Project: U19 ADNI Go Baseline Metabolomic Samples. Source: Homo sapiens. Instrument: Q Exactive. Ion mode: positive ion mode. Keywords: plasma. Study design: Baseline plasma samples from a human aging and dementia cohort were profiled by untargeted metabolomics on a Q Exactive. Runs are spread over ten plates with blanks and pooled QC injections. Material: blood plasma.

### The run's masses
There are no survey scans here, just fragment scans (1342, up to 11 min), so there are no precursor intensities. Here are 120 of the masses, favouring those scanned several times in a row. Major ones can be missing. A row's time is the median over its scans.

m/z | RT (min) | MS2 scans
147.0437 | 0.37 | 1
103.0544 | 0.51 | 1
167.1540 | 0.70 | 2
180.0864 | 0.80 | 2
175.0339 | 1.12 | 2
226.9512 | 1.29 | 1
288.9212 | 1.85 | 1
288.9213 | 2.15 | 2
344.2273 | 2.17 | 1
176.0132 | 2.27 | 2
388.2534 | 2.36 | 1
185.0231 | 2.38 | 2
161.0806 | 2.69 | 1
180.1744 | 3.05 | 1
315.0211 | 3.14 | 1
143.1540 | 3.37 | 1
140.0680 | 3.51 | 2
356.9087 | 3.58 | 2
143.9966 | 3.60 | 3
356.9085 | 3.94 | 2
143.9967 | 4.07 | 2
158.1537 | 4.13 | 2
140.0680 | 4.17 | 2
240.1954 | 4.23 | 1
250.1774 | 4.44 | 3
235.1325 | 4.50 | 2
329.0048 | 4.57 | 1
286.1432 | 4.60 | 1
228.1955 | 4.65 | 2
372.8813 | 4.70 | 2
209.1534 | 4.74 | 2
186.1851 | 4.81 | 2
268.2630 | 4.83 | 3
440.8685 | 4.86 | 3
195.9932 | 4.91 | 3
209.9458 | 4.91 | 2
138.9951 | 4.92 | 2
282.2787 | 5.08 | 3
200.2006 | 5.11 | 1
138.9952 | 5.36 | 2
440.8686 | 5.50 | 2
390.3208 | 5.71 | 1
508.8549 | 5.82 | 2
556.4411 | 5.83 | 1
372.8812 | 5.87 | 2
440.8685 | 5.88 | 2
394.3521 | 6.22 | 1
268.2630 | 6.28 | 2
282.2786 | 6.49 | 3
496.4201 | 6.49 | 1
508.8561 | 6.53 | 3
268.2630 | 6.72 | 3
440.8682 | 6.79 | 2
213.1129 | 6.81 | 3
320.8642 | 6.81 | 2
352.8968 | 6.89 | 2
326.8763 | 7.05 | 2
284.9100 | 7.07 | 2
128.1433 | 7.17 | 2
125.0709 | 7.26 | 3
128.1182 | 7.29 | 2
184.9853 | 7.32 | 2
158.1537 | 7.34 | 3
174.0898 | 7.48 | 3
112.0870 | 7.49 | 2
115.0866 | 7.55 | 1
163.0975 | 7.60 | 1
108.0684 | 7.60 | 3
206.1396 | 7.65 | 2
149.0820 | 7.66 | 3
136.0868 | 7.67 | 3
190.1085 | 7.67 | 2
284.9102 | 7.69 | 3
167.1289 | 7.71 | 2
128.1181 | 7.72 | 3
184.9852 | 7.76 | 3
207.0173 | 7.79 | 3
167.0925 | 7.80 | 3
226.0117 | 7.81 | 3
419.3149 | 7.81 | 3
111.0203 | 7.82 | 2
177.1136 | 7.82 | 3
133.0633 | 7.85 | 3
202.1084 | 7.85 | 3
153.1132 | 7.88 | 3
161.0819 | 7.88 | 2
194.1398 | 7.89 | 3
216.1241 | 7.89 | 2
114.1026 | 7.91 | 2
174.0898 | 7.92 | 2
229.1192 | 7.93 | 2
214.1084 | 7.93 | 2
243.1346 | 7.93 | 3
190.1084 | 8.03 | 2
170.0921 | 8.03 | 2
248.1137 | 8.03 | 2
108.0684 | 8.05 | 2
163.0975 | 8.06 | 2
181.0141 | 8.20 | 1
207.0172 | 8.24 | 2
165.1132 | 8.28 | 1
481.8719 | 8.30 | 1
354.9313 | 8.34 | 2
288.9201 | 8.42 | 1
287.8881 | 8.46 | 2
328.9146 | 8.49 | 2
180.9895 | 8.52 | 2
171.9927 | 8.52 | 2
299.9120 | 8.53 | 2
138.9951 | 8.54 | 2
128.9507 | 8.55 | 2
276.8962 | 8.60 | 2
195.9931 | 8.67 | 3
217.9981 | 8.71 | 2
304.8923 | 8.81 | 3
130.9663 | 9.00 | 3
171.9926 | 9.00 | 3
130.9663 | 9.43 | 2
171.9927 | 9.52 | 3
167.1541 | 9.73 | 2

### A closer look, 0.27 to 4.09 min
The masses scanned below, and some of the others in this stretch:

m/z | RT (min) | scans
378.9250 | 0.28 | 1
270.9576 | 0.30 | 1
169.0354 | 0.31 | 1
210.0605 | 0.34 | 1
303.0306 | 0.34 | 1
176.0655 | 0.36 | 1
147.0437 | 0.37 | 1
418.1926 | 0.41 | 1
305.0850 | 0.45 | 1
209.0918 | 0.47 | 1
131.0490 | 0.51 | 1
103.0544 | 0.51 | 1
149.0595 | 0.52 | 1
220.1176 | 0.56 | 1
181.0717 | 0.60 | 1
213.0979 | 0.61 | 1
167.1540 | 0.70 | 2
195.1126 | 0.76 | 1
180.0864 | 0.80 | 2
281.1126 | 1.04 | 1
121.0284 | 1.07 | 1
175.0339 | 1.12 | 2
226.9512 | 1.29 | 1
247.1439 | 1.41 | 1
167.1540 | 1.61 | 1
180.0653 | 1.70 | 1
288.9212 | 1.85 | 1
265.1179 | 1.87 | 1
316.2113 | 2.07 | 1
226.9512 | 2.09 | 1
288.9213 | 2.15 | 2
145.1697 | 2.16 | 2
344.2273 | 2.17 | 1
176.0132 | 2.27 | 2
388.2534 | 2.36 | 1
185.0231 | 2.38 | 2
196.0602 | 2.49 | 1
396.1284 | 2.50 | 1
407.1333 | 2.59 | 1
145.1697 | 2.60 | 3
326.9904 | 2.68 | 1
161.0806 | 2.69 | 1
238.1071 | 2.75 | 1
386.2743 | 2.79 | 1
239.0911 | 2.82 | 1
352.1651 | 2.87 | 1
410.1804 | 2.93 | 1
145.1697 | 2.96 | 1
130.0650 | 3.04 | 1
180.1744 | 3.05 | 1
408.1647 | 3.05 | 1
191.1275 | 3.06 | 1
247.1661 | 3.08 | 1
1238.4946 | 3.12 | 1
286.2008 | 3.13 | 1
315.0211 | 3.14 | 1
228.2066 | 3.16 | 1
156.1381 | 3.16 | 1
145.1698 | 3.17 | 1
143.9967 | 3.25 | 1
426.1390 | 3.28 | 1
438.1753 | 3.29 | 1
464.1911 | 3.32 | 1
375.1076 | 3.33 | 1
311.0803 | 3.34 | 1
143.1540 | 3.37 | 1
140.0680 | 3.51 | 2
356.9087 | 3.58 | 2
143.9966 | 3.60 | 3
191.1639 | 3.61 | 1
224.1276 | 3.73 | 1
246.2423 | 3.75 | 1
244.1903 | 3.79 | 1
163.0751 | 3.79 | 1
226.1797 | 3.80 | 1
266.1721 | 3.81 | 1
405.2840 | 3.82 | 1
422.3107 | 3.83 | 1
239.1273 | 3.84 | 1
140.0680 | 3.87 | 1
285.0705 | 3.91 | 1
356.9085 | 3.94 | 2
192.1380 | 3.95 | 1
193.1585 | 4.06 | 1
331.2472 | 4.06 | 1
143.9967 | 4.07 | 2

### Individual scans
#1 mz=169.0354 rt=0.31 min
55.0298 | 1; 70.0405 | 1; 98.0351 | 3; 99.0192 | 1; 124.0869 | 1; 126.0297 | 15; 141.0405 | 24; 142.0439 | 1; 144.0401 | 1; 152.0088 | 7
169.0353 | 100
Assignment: Uric acid, C5H4N4O3, [M+H]+, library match (level 2). SMILES O=c1[nH]c(=O)c2[nH]c(=O)[nH]c2[nH]1. Class: Imidazopyrimidines.
Annotated peaks: m/z 169.0353 precursor | m/z 141.0405 C4H5N4O2+ | m/z 126.0297 C4H4N3O2+ | m/z 99.0192 C3H3N2O2+ | m/z 98.0351 C3H4N3O+

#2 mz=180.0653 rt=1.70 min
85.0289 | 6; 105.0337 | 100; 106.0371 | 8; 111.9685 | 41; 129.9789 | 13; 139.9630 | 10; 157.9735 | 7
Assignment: Composition C9H10NO3+; not identified further. Estimated probability 1.00. Class: Benzene and substituted derivatives.
Annotated peaks: m/z 105.0337 C7H5O+ | m/z 85.0289 C4H5O2+

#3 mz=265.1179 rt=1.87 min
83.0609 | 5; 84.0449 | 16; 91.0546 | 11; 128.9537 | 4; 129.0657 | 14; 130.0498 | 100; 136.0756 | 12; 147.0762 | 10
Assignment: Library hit: Phenylacetylglutamine; C13H16N2O4; [M+H]+; NC(=O)CCC(NC(=O)Cc1ccccc1)C(=O)O. Compound class: Organic acids and derivatives > Carboxylic acids and derivatives.
Annotated peaks: m/z 147.0762 C5H11N2O3+ | m/z 136.0756 C8H10NO+ | m/z 130.0498 C5H8NO3+ | m/z 129.0657 C5H9N2O2+ | m/z 91.0546 C7H7+ benzyl/tropylium | m/z 84.0449 C4H6NO+ | m/z 83.0609 C4H7N2+

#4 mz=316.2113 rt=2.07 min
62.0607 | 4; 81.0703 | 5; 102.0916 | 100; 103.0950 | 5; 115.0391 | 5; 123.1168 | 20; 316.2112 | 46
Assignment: C16H30NO5+; most likely C16H29NO5 as [M+H]+. No structure assigned. Estimated probability 0.90. Class: Fatty Acyls.
Candidates for C16H29NO5 [M+H]+, with the chance of each: COC(=O)CCC(=O)OCCN1C(C)(C)CC(O)CC1(C)C: 11% | CC1(C)CC(OC(=O)CCCC(=O)O)CC(C)(C)N1CCO (in silico): 3% | COC(=O)CCC(=O)OC1CC(C)(C)N(CCO)C(C)(C)C1 (in silico): 3% | other: 83%
Annotated peaks: m/z 316.2112 precursor | m/z 123.1168 C9H15+ | m/z 115.0391 C5H7O3+ | m/z 102.0916 C5H12NO+ | m/z 81.0703 C6H9+ | m/z 62.0607 C2H8NO+

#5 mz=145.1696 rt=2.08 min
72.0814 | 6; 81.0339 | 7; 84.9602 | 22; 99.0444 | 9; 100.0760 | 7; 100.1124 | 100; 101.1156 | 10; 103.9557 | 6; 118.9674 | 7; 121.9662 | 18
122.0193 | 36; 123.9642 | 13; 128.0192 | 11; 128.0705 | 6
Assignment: C8H21N2+; most likely C8H20N2 as [M+H]+. No structure assigned. Estimated probability 0.92. Class: Organonitrogen compounds.
Annotated peaks: m/z 100.1124 C6H14N+ | m/z 72.0814 C4H10N+

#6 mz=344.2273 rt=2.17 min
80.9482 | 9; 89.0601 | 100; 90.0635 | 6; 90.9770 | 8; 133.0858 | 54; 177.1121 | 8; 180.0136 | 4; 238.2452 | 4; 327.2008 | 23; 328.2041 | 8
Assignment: heptaethylene glycol, OCCOCCOCCOCCOCCOCCOCCO; C14H30O8, [M+NH4]+. No standard was run. Estimated probability 0.94. Class: Organooxygen compounds.
Candidates for C14H30O8 [M+NH4]+, with the chance of each: heptaethylene glycol, OCCOCCOCCOCCOCCOCCOCCO: 94% | other: 6%
Annotated peaks: m/z 327.2008 C14H31O8+ | m/z 177.1121 C8H17O4+ | m/z 133.0858 C6H13O3+ | m/z 89.0601 C4H9O2+

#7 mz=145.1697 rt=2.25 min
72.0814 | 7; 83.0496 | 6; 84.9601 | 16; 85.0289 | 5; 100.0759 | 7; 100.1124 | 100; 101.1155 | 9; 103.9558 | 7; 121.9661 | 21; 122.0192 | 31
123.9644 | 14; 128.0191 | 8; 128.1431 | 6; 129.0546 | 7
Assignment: C8H21N2+; most likely C8H20N2 as [M+H]+. No structure assigned. Estimated probability 0.92. Class: Organonitrogen compounds.
Annotated peaks: m/z 128.1431 C8H18N+ | m/z 100.1124 C6H14N+ | m/z 72.0814 C4H10N+

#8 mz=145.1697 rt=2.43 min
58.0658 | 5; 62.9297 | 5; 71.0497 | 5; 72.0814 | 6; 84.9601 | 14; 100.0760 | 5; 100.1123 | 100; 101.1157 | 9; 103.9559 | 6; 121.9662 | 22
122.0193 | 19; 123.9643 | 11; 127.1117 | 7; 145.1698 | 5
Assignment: C8H21N2+; most likely C8H20N2 as [M+H]+. No structure assigned. Estimated probability 0.91. Class: Organonitrogen compounds.
Candidates for C8H20N2 [M+H]+, with the chance of each: N,N'-diethylbutane-1,4-diamine, CCNCCCCNCC: 27% | other: 73%
Annotated peaks: m/z 145.1698 precursor | m/z 100.1123 C6H14N+ | m/z 72.0814 C4H10N+ | m/z 58.0658 C3H8N+

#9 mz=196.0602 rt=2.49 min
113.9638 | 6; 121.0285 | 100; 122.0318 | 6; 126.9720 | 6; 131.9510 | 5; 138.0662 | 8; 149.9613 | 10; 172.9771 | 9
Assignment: Composition C9H10NO4+; not identified further. Estimated probability 1.00.
Annotated peaks: m/z 121.0285 C7H5O2+

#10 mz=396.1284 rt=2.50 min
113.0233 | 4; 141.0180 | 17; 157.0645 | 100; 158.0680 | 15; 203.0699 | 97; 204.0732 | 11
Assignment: Composition C18H22NO9+; not identified further. Estimated probability 0.99. Class: Organooxygen compounds.
Annotated peaks: m/z 203.0699 C12H11O3+ | m/z 157.0645 C11H9O+ | m/z 141.0180 C6H5O4+ | m/z 113.0233 C5H5O3+

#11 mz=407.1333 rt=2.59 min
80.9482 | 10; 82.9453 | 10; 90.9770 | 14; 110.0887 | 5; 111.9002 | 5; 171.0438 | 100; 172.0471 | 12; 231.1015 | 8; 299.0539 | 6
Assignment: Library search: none. Candidate ion formulas, none certain: C20H23O9+, score 0.42.

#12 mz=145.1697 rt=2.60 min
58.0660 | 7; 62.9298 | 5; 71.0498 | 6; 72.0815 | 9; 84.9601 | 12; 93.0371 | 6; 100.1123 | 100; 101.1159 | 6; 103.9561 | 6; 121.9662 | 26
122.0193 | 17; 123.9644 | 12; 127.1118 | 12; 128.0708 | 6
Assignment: C8H21N2+; most likely C8H20N2 as [M+H]+. No structure assigned. Estimated probability 0.91. Class: Organonitrogen compounds.
Candidates for C8H20N2 [M+H]+, with the chance of each: N,N'-diethylbutane-1,4-diamine, CCNCCCCNCC: 27% | other: 73%
Annotated peaks: m/z 100.1123 C6H14N+ | m/z 72.0815 C4H10N+ | m/z 58.0660 C3H8N+

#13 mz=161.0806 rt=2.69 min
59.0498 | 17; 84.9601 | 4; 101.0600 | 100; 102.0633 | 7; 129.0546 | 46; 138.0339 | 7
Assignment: C7H13O4+; most likely C7H12O4 as [M+H]+. No structure assigned. Estimated probability 1.00.
Candidates for C7H12O4 [M+H]+, with the chance of each: Dimethyl glutarate, COC(=O)CCCC(=O)OC: 37% | Methyl hexanedioate, COC(=O)CCCCC(=O)O: 4% | dimethyl 2-methylbutanedioate, COC(=O)CC(C)C(=O)OC: 3% | other: 56%
Annotated peaks: m/z 129.0546 C6H9O3+ | m/z 101.0600 C5H9O2+ | m/z 59.0498 C3H7O+

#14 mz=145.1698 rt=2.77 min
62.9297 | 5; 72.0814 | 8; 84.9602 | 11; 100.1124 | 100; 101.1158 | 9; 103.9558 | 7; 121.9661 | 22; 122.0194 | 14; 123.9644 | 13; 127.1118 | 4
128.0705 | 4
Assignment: C8H21N2+; most likely C8H20N2 as [M+H]+. No structure assigned. Estimated probability 0.92. Class: Organonitrogen compounds.
Candidates for C8H20N2 [M+H]+, with the chance of each: N,N'-diethylbutane-1,4-diamine, CCNCCCCNCC: 28% | other: 72%
Annotated peaks: m/z 100.1124 C6H14N+ | m/z 72.0814 C4H10N+

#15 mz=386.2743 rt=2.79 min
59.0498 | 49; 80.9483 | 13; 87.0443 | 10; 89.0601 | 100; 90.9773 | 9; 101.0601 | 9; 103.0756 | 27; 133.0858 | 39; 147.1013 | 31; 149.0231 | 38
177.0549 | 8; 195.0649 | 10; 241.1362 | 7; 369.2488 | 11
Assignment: C17H40NO8+; most likely C17H36O8 as [M+NH4]+. No structure assigned. Estimated probability 0.95. Class: Organooxygen compounds.
Annotated peaks: m/z 369.2488 C17H37O8+ | m/z 147.1013 C7H15O3+ | m/z 133.0858 C6H13O3+ | m/z 103.0756 C5H11O2+ | m/z 101.0601 C5H9O2+ | m/z 89.0601 C4H9O2+ | m/z 87.0443 C4H7O2+ | m/z 59.0498 C3H7O+

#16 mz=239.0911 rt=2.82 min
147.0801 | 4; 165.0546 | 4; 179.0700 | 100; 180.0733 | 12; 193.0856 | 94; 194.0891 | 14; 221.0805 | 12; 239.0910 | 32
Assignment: C12H15O5+; most likely C12H14O5 as [M+H]+. No structure assigned. Estimated probability 0.78.
Candidates for C12H14O5 [M+H]+, with the chance of each: 3-carboxy-4-methyl-5-propylene-2-furanpropanoic acid, CC=Cc1oc(CCC(=O)O)c(C(=O)O)c1C: 40% | 3,4-dimethyl-5-carboxyethyl-2-furanacrylic acid, Cc1c(C=CC(=O)O)oc(CCC(=O)O)c1C: 5% | other: 55%
Annotated peaks: m/z 239.0910 precursor | m/z 221.0805 C12H13O4+ | m/z 193.0856 C11H13O3+ | m/z 179.0700 C10H11O3+ | m/z 165.0546 C9H9O3+ | m/z 147.0801 C10H11O+

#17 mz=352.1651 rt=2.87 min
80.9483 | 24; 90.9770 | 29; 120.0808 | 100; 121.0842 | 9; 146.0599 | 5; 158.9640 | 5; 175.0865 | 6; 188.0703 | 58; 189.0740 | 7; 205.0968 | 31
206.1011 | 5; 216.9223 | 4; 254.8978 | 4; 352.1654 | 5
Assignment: [M+H]+ of C20H21N3O3: H-phe-trp-oh, NC(Cc1ccccc1)C(=O)NC(Cc1c[nH]c2ccccc12)C(=O)O, or an isomer much like it. Estimated probability 0.99. Class: Carboxylic acids and derivatives.
Annotated peaks: m/z 352.1654 precursor | m/z 205.0968 C11H13N2O2+ | m/z 188.0703 C11H10NO2+ | m/z 175.0865 C10H11N2O+ | m/z 146.0599 C9H8NO+ | m/z 120.0808 C8H10N+

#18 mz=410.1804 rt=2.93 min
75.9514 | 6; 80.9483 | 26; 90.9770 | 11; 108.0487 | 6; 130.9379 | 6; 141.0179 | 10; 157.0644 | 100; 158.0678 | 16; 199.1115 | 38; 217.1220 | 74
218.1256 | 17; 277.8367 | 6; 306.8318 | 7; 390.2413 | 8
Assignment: C20H28NO8+; most likely C20H24O8 as [M+NH4]+. No structure assigned. Estimated probability 0.97.
Annotated peaks: m/z 217.1220 C14H17O2+ | m/z 199.1115 C14H15O+ | m/z 157.0644 C11H9O+ | m/z 141.0179 C6H5O4+

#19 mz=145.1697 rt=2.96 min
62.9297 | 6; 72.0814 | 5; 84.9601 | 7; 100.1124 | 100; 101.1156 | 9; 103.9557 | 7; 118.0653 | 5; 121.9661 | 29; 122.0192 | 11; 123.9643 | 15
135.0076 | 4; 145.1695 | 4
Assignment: C8H21N2+; most likely C8H20N2 as [M+H]+. No structure assigned. Estimated probability 0.92. Class: Organonitrogen compounds.
Candidates for C8H20N2 [M+H]+, with the chance of each: N,N'-diethylbutane-1,4-diamine, CCNCCCCNCC: 27% | other: 73%
Annotated peaks: m/z 145.1695 precursor | m/z 100.1124 C6H14N+ | m/z 72.0814 C4H10N+

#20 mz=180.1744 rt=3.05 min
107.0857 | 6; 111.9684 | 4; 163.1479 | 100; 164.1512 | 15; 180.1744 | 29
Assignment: Composition C12H22N+; not identified further. Estimated probability 1.00. Class: Organonitrogen compounds.
Annotated peaks: m/z 180.1744 precursor | m/z 163.1479 C12H19+ | m/z 107.0857 C8H11+

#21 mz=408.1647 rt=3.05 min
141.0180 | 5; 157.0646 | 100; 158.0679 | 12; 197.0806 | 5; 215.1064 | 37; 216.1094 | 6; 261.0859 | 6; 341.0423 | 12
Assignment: C20H26NO8+; most likely C20H22O8 as [M+NH4]+. No structure assigned. Estimated probability 0.99. Class: Organooxygen compounds.
Candidates for C20H22O8 [M+NH4]+, with the chance of each: CC(=O)CCc1ccc2cc(OC3OC(C(=O)O)C(O)C(O)C3O)ccc2c1 (in silico): 17% | other: 83%
Annotated peaks: m/z 215.1064 C14H15O2+ | m/z 197.0806 C10H13O4+ | m/z 157.0646 C11H9O+ | m/z 141.0180 C6H5O4+

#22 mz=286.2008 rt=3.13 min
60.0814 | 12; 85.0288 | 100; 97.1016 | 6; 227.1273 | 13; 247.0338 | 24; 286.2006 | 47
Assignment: Lipid: CAR 8:1 (C15H27NO4, [M+H]+).
Annotated peaks: m/z 286.2006 precursor | m/z 227.1273 C12H19O4+ | m/z 97.1016 C7H13+ | m/z 85.0288 C4H5O2+ | m/z 60.0814 C3H10N+

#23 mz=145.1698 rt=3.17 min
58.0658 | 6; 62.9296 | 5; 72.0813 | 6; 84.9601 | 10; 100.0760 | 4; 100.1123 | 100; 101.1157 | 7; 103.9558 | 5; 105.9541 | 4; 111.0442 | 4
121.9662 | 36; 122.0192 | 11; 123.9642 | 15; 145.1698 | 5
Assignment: C8H21N2+; most likely C8H20N2 as [M+H]+. No structure assigned. Estimated probability 0.91. Class: Organonitrogen compounds.
Candidates for C8H20N2 [M+H]+, with the chance of each: N,N'-diethylbutane-1,4-diamine, CCNCCCCNCC: 27% | other: 73%
Annotated peaks: m/z 145.1698 precursor | m/z 100.1123 C6H14N+ | m/z 72.0813 C4H10N+ | m/z 58.0658 C3H8N+

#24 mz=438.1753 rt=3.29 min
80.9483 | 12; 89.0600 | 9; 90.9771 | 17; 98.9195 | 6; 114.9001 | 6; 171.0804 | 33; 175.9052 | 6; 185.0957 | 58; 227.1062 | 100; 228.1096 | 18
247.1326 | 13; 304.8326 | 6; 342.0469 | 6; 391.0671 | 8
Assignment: Ion formula probably C21H28NO9+. Estimated probability 0.66.
Annotated peaks: m/z 247.1326 C15H19O3+ | m/z 227.1062 C15H15O2+ | m/z 185.0957 C13H13O+ | m/z 171.0804 C12H11O+ | m/z 89.0600 C4H9O2+

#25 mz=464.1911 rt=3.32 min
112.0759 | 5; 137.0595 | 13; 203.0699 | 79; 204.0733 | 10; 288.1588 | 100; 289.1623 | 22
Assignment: C23H30NO9+; most likely C23H29NO9 as [M+H]+. No structure assigned. Estimated probability 0.98. Class: Organooxygen compounds.
Candidates for C23H29NO9 [M+H]+, with the chance of each: COc1cc(C=CC=CC(=O)N2CCCCC2)ccc1OC1OC(C(=O)O)C(O)C(O)C1O (in silico): 21% | COc1ccc(C=CC=CC(=O)N2CCCCC2)cc1OC1OC(C(=O)O)C(O)C(O)C1O (in silico): 3% | other: 76%
Annotated peaks: m/z 288.1588 C17H22NO3+ | m/z 203.0699 C12H11O3+ | m/z 137.0595 C8H9O2+ | m/z 112.0759 C6H10NO+

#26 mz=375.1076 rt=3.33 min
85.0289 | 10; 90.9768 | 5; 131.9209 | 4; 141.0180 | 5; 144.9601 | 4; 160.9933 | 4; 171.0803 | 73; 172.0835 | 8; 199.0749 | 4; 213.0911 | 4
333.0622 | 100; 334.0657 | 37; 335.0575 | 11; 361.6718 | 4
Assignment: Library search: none. No formula scored well. Neutral losses: C3H6 to 333.0622. Small ions: 141.0180 C6H5O4+, 85.0289 C4H5O2+.

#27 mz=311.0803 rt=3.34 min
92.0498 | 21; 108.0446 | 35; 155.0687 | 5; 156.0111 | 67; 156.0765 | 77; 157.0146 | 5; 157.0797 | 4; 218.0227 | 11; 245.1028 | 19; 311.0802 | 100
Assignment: Level 2: Sulfadimethoxine | C12H14N4O4S | [M+H]+ | COc1cc(NS(=O)(=O)c2ccc(N)cc2)nc(OC)n1 The spectrum does not separate it from Sulfadoxine (COc1ncnc(NS(=O)(=O)c2ccc(N)cc2)c1OC). Compound class: Benzenoids / Benzene and substituted derivatives.
Annotated peaks: m/z 311.0802 precursor | m/z 245.1028 C12H13N4O2+ | m/z 218.0227 C6H8N3O4S+ | m/z 156.0765 C6H10N3O2+ | m/z 156.0111 C6H6NO2S+ | m/z 108.0446 C6H6NO+ | m/z 92.0498 C6H6N+

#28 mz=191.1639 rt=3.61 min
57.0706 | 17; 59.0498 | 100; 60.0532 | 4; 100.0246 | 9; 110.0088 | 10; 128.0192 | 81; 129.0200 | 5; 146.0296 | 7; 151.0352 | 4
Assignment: C10H23O3+; most likely C10H22O3 as [M+H]+. No structure assigned. Estimated probability 0.92. Class: Organooxygen compounds.
Candidates for C10H22O3 [M+H]+, with the chance of each: 1-(1-butoxypropan-2-yloxy)propan-2-ol, CCCCOCC(C)OCC(C)O: 27% | 2-(2-butoxypropoxy)propan-1-ol, CCCCOC(C)COC(C)CO: 5% | 3-(3-butoxypropoxy)propan-1-ol, CCCCOCCCOCCCO (in silico): 3% | 1-(2-butoxypropoxy)propan-2-ol, CCCCOC(C)COCC(C)O: 3% | other: 62%
Annotated peaks: m/z 59.0498 C3H7O+ | m/z 57.0706 C4H9+

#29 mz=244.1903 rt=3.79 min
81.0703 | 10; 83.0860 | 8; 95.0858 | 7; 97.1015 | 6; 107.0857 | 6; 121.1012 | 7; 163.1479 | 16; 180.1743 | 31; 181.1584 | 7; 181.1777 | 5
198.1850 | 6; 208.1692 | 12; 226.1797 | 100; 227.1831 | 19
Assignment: C13H26NO3+; most likely C13H25NO3 as [M+H]+. No structure assigned. Estimated probability 0.98. Class: Fatty Acyls.
Candidates for C13H25NO3 [M+H]+, with the chance of each: 13-amino-13-oxotridecanoic acid, NC(=O)CCCCCCCCCCCC(=O)O (in silico): 21% | other: 79%
Annotated peaks: m/z 226.1797 C13H24NO2+ | m/z 208.1692 C13H22NO+ | m/z 198.1850 C12H24NO+ | m/z 181.1584 C12H21O+ | m/z 180.1743 C12H22N+ | m/z 163.1479 C12H19+ | m/z 121.1012 C9H13+ | m/z 107.0857 C8H11+ | m/z 97.1015 C7H13+ | m/z 95.0858 C7H11+ | m/z 83.0860 C6H11+ | m/z 81.0703 C6H9+

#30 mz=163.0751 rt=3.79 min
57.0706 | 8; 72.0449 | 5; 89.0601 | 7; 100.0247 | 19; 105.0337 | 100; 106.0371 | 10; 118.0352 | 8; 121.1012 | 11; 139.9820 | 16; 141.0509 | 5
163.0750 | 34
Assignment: Composition C10H11O2+; not identified further. Estimated probability 0.94.
Annotated peaks: m/z 163.0750 precursor | m/z 105.0337 C7H5O+

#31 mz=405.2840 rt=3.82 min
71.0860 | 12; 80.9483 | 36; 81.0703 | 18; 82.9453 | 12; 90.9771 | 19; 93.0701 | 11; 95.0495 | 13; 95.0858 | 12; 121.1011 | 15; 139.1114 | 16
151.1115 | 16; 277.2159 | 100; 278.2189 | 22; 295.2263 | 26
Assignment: C21H41O7+; most likely C21H40O7 as [M+H]+. No structure assigned. Estimated probability 0.94. Class: Fatty Acyls.
Annotated peaks: m/z 295.2263 C18H31O3+ | m/z 277.2159 C18H29O2+ | m/z 151.1115 C10H15O+ | m/z 139.1114 C9H15O+ | m/z 121.1011 C9H13+ | m/z 95.0858 C7H11+ | m/z 95.0495 C6H7O+ | m/z 93.0701 C7H9+ | m/z 81.0703 C6H9+ | m/z 71.0860 C5H11+

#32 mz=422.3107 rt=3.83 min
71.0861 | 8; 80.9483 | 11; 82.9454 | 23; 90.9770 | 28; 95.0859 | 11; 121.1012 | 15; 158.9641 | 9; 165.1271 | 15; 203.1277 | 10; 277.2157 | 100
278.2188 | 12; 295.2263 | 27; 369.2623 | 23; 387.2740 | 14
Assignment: Comes out with scan 31, and the two masses fit one molecule, C21H40O7, as [M+H]+ there and [M+NH4]+ here. Tentatively the lipid MG 18:1;O3 (C21H40O7, [M+NH4]+). Estimated probability 0.51.
Annotated peaks: m/z 387.2740 C21H39O6+ | m/z 295.2263 C18H31O3+ | m/z 277.2157 C18H29O2+ | m/z 203.1277 C10H19O4+ | m/z 165.1271 C11H17O+ | m/z 121.1012 C9H13+ | m/z 95.0859 C7H11+ | m/z 71.0861 C5H11+

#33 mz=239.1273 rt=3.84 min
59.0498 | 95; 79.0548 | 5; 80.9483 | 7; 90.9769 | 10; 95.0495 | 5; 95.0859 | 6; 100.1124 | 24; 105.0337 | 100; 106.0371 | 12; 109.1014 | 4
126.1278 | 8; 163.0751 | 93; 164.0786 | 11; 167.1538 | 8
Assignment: C13H19O4+; most likely C13H18O4 as [M+H]+. No structure assigned. Estimated probability 0.98. Class: Benzene and substituted derivatives.
Candidates for C13H18O4 [M+H]+, with the chance of each: 1-(1-hydroxypropan-2-yloxy)propan-2-yl benzoate, CC(CO)OCC(C)OC(=O)c1ccccc1: 5% | 3-(3-hydroxypropoxy)propyl benzoate, O=C(OCCCOCCCO)c1ccccc1: 4% | 1-(2-hydroxypropoxy)propan-2-yl benzoate, CC(O)COCC(C)OC(=O)c1ccccc1: 3% | other: 88%
Annotated peaks: m/z 163.0751 C10H11O2+ | m/z 109.1014 C8H13+ | m/z 105.0337 C7H5O+ | m/z 95.0859 C7H11+ | m/z 95.0495 C6H7O+ | m/z 79.0548 C6H7+ | m/z 59.0498 C3H7O+

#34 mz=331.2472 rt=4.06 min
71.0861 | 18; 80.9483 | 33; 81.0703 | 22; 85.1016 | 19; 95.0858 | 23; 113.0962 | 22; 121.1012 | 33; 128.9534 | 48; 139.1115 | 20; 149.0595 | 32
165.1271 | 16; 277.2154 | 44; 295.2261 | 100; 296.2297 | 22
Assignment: C18H35O5+; most likely C18H34O5 as [M+H]+. No structure assigned. Estimated probability 0.97.
Annotated peaks: m/z 295.2261 C18H31O3+ | m/z 277.2154 C18H29O2+ | m/z 165.1271 C11H17O+ | m/z 149.0595 C9H9O2+ | m/z 139.1115 C9H15O+ | m/z 121.1012 C9H13+ | m/z 113.0962 C7H13O+ | m/z 95.0858 C7H11+ | m/z 85.1016 C6H13+ | m/z 81.0703 C6H9+ | m/z 71.0861 C5H11+

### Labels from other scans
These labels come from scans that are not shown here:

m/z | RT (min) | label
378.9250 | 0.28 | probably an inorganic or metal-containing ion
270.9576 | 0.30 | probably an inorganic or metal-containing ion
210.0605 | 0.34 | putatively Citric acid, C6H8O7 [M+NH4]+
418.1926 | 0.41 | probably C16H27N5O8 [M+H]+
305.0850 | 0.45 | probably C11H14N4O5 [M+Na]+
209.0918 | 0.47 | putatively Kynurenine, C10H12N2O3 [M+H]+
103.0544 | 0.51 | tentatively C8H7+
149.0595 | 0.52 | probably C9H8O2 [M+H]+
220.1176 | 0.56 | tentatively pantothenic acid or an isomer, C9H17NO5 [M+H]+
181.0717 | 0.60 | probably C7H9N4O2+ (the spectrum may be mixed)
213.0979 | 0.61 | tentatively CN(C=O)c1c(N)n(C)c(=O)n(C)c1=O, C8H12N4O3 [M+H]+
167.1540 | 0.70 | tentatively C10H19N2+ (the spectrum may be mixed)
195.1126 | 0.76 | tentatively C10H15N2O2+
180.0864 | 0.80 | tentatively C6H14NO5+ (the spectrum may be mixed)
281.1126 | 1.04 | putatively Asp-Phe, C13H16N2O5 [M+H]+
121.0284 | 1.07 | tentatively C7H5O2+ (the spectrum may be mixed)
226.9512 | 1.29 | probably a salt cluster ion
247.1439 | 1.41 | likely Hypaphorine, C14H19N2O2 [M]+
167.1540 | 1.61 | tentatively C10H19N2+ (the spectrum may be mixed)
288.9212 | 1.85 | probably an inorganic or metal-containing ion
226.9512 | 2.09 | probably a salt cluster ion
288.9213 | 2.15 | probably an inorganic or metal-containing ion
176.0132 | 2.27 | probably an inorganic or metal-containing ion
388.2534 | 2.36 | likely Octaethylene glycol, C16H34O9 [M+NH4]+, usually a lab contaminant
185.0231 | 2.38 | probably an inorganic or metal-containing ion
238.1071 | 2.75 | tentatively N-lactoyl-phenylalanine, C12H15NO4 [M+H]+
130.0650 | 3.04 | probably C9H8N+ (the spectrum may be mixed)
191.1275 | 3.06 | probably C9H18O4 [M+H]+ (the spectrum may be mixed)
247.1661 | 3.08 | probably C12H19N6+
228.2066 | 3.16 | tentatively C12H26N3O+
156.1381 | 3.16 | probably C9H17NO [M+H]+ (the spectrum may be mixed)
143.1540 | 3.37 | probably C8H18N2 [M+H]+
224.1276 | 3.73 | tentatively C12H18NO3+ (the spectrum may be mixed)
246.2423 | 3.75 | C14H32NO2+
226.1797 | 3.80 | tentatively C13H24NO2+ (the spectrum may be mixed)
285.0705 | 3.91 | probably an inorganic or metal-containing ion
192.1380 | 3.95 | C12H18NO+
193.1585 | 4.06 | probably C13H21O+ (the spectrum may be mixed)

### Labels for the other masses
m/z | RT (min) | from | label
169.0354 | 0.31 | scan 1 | putatively Uric acid, C5H4N4O3 [M+H]+
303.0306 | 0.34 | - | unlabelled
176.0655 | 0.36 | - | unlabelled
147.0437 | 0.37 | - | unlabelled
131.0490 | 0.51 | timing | probably [M+H-H2O]+ of the molecule that gives 149.0595 (C9H8O2)
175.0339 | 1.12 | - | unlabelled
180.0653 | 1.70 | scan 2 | C9H10NO3+
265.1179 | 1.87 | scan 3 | putatively Phenylacetylglutamine, C13H16N2O4 [M+H]+
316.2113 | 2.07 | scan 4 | probably C16H29NO5 [M+H]+
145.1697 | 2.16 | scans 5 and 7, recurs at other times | probably C8H20N2 [M+H]+ (perhaps background, or a peak's tail)
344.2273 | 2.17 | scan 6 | heptaethylene glycol, C14H30O8 [M+NH4]+, usually a lab contaminant
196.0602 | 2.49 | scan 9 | C9H10NO4+
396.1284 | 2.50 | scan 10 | C18H22NO9+
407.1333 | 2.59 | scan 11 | unlabelled
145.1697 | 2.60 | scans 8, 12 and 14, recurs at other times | probably C8H20N2 [M+H]+ (perhaps background, or a peak's tail)
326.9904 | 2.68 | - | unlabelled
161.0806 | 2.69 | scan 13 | probably C7H12O4 [M+H]+
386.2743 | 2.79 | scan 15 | probably C17H36O8 [M+NH4]+
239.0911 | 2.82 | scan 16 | probably C12H14O5 [M+H]+
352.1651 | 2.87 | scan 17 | H-phe-trp-oh or an isomer, C20H21N3O3 [M+H]+
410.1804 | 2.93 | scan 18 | probably C20H24O8 [M+NH4]+
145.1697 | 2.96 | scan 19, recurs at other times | probably C8H20N2 [M+H]+ (perhaps background, or a peak's tail)
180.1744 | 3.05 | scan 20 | C12H22N+
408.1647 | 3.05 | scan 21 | probably C20H22O8 [M+NH4]+
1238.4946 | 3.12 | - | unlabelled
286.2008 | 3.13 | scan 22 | CAR 8:1, C15H27NO4 [M+H]+
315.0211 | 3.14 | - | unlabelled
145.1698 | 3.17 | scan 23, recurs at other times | probably C8H20N2 [M+H]+ (perhaps background, or a peak's tail)
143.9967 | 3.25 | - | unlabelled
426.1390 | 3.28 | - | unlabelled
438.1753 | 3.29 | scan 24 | tentatively C21H28NO9+
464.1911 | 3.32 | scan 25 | probably C23H29NO9 [M+H]+
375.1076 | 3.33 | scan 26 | unlabelled
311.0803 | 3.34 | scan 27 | putatively Sulfadimethoxine or an isomer, C12H14N4O4S [M+H]+, often an added standard
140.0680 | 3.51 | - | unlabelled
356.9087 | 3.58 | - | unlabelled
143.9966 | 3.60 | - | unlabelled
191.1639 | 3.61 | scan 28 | probably C10H22O3 [M+H]+
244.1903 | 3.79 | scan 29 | probably C13H25NO3 [M+H]+
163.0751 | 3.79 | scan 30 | C10H11O2+
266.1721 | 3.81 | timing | probably [M+Na]+ of the molecule that gives 244.1903 (C13H25NO3)
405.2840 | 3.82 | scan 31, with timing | probably [M+H]+ of the molecule that gives 422.3107 (tentatively MG 18:1;O3)
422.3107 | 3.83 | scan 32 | tentatively MG 18:1;O3, C21H40O7 [M+NH4]+
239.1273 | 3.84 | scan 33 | probably C13H18O4 [M+H]+
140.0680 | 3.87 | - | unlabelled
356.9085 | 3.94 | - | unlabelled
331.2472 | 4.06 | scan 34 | probably C18H34O5 [M+H]+
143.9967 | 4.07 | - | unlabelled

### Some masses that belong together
- At 0.52 min, 2 masses probably come from one molecule, C9H8O2: 149.0595 [M+H]+ and 131.0490 [M+H-H2O]+.
- At 3.79 min, 2 masses probably come from one molecule, C13H25NO3: 244.1903 [M+H]+ and 266.1721 [M+Na]+.
- At 3.83 min, 2 masses probably come from one molecule, tentatively MG 18:1;O3 (C21H40O7): 422.3107 [M+NH4]+ and 405.2840 [M+H]+.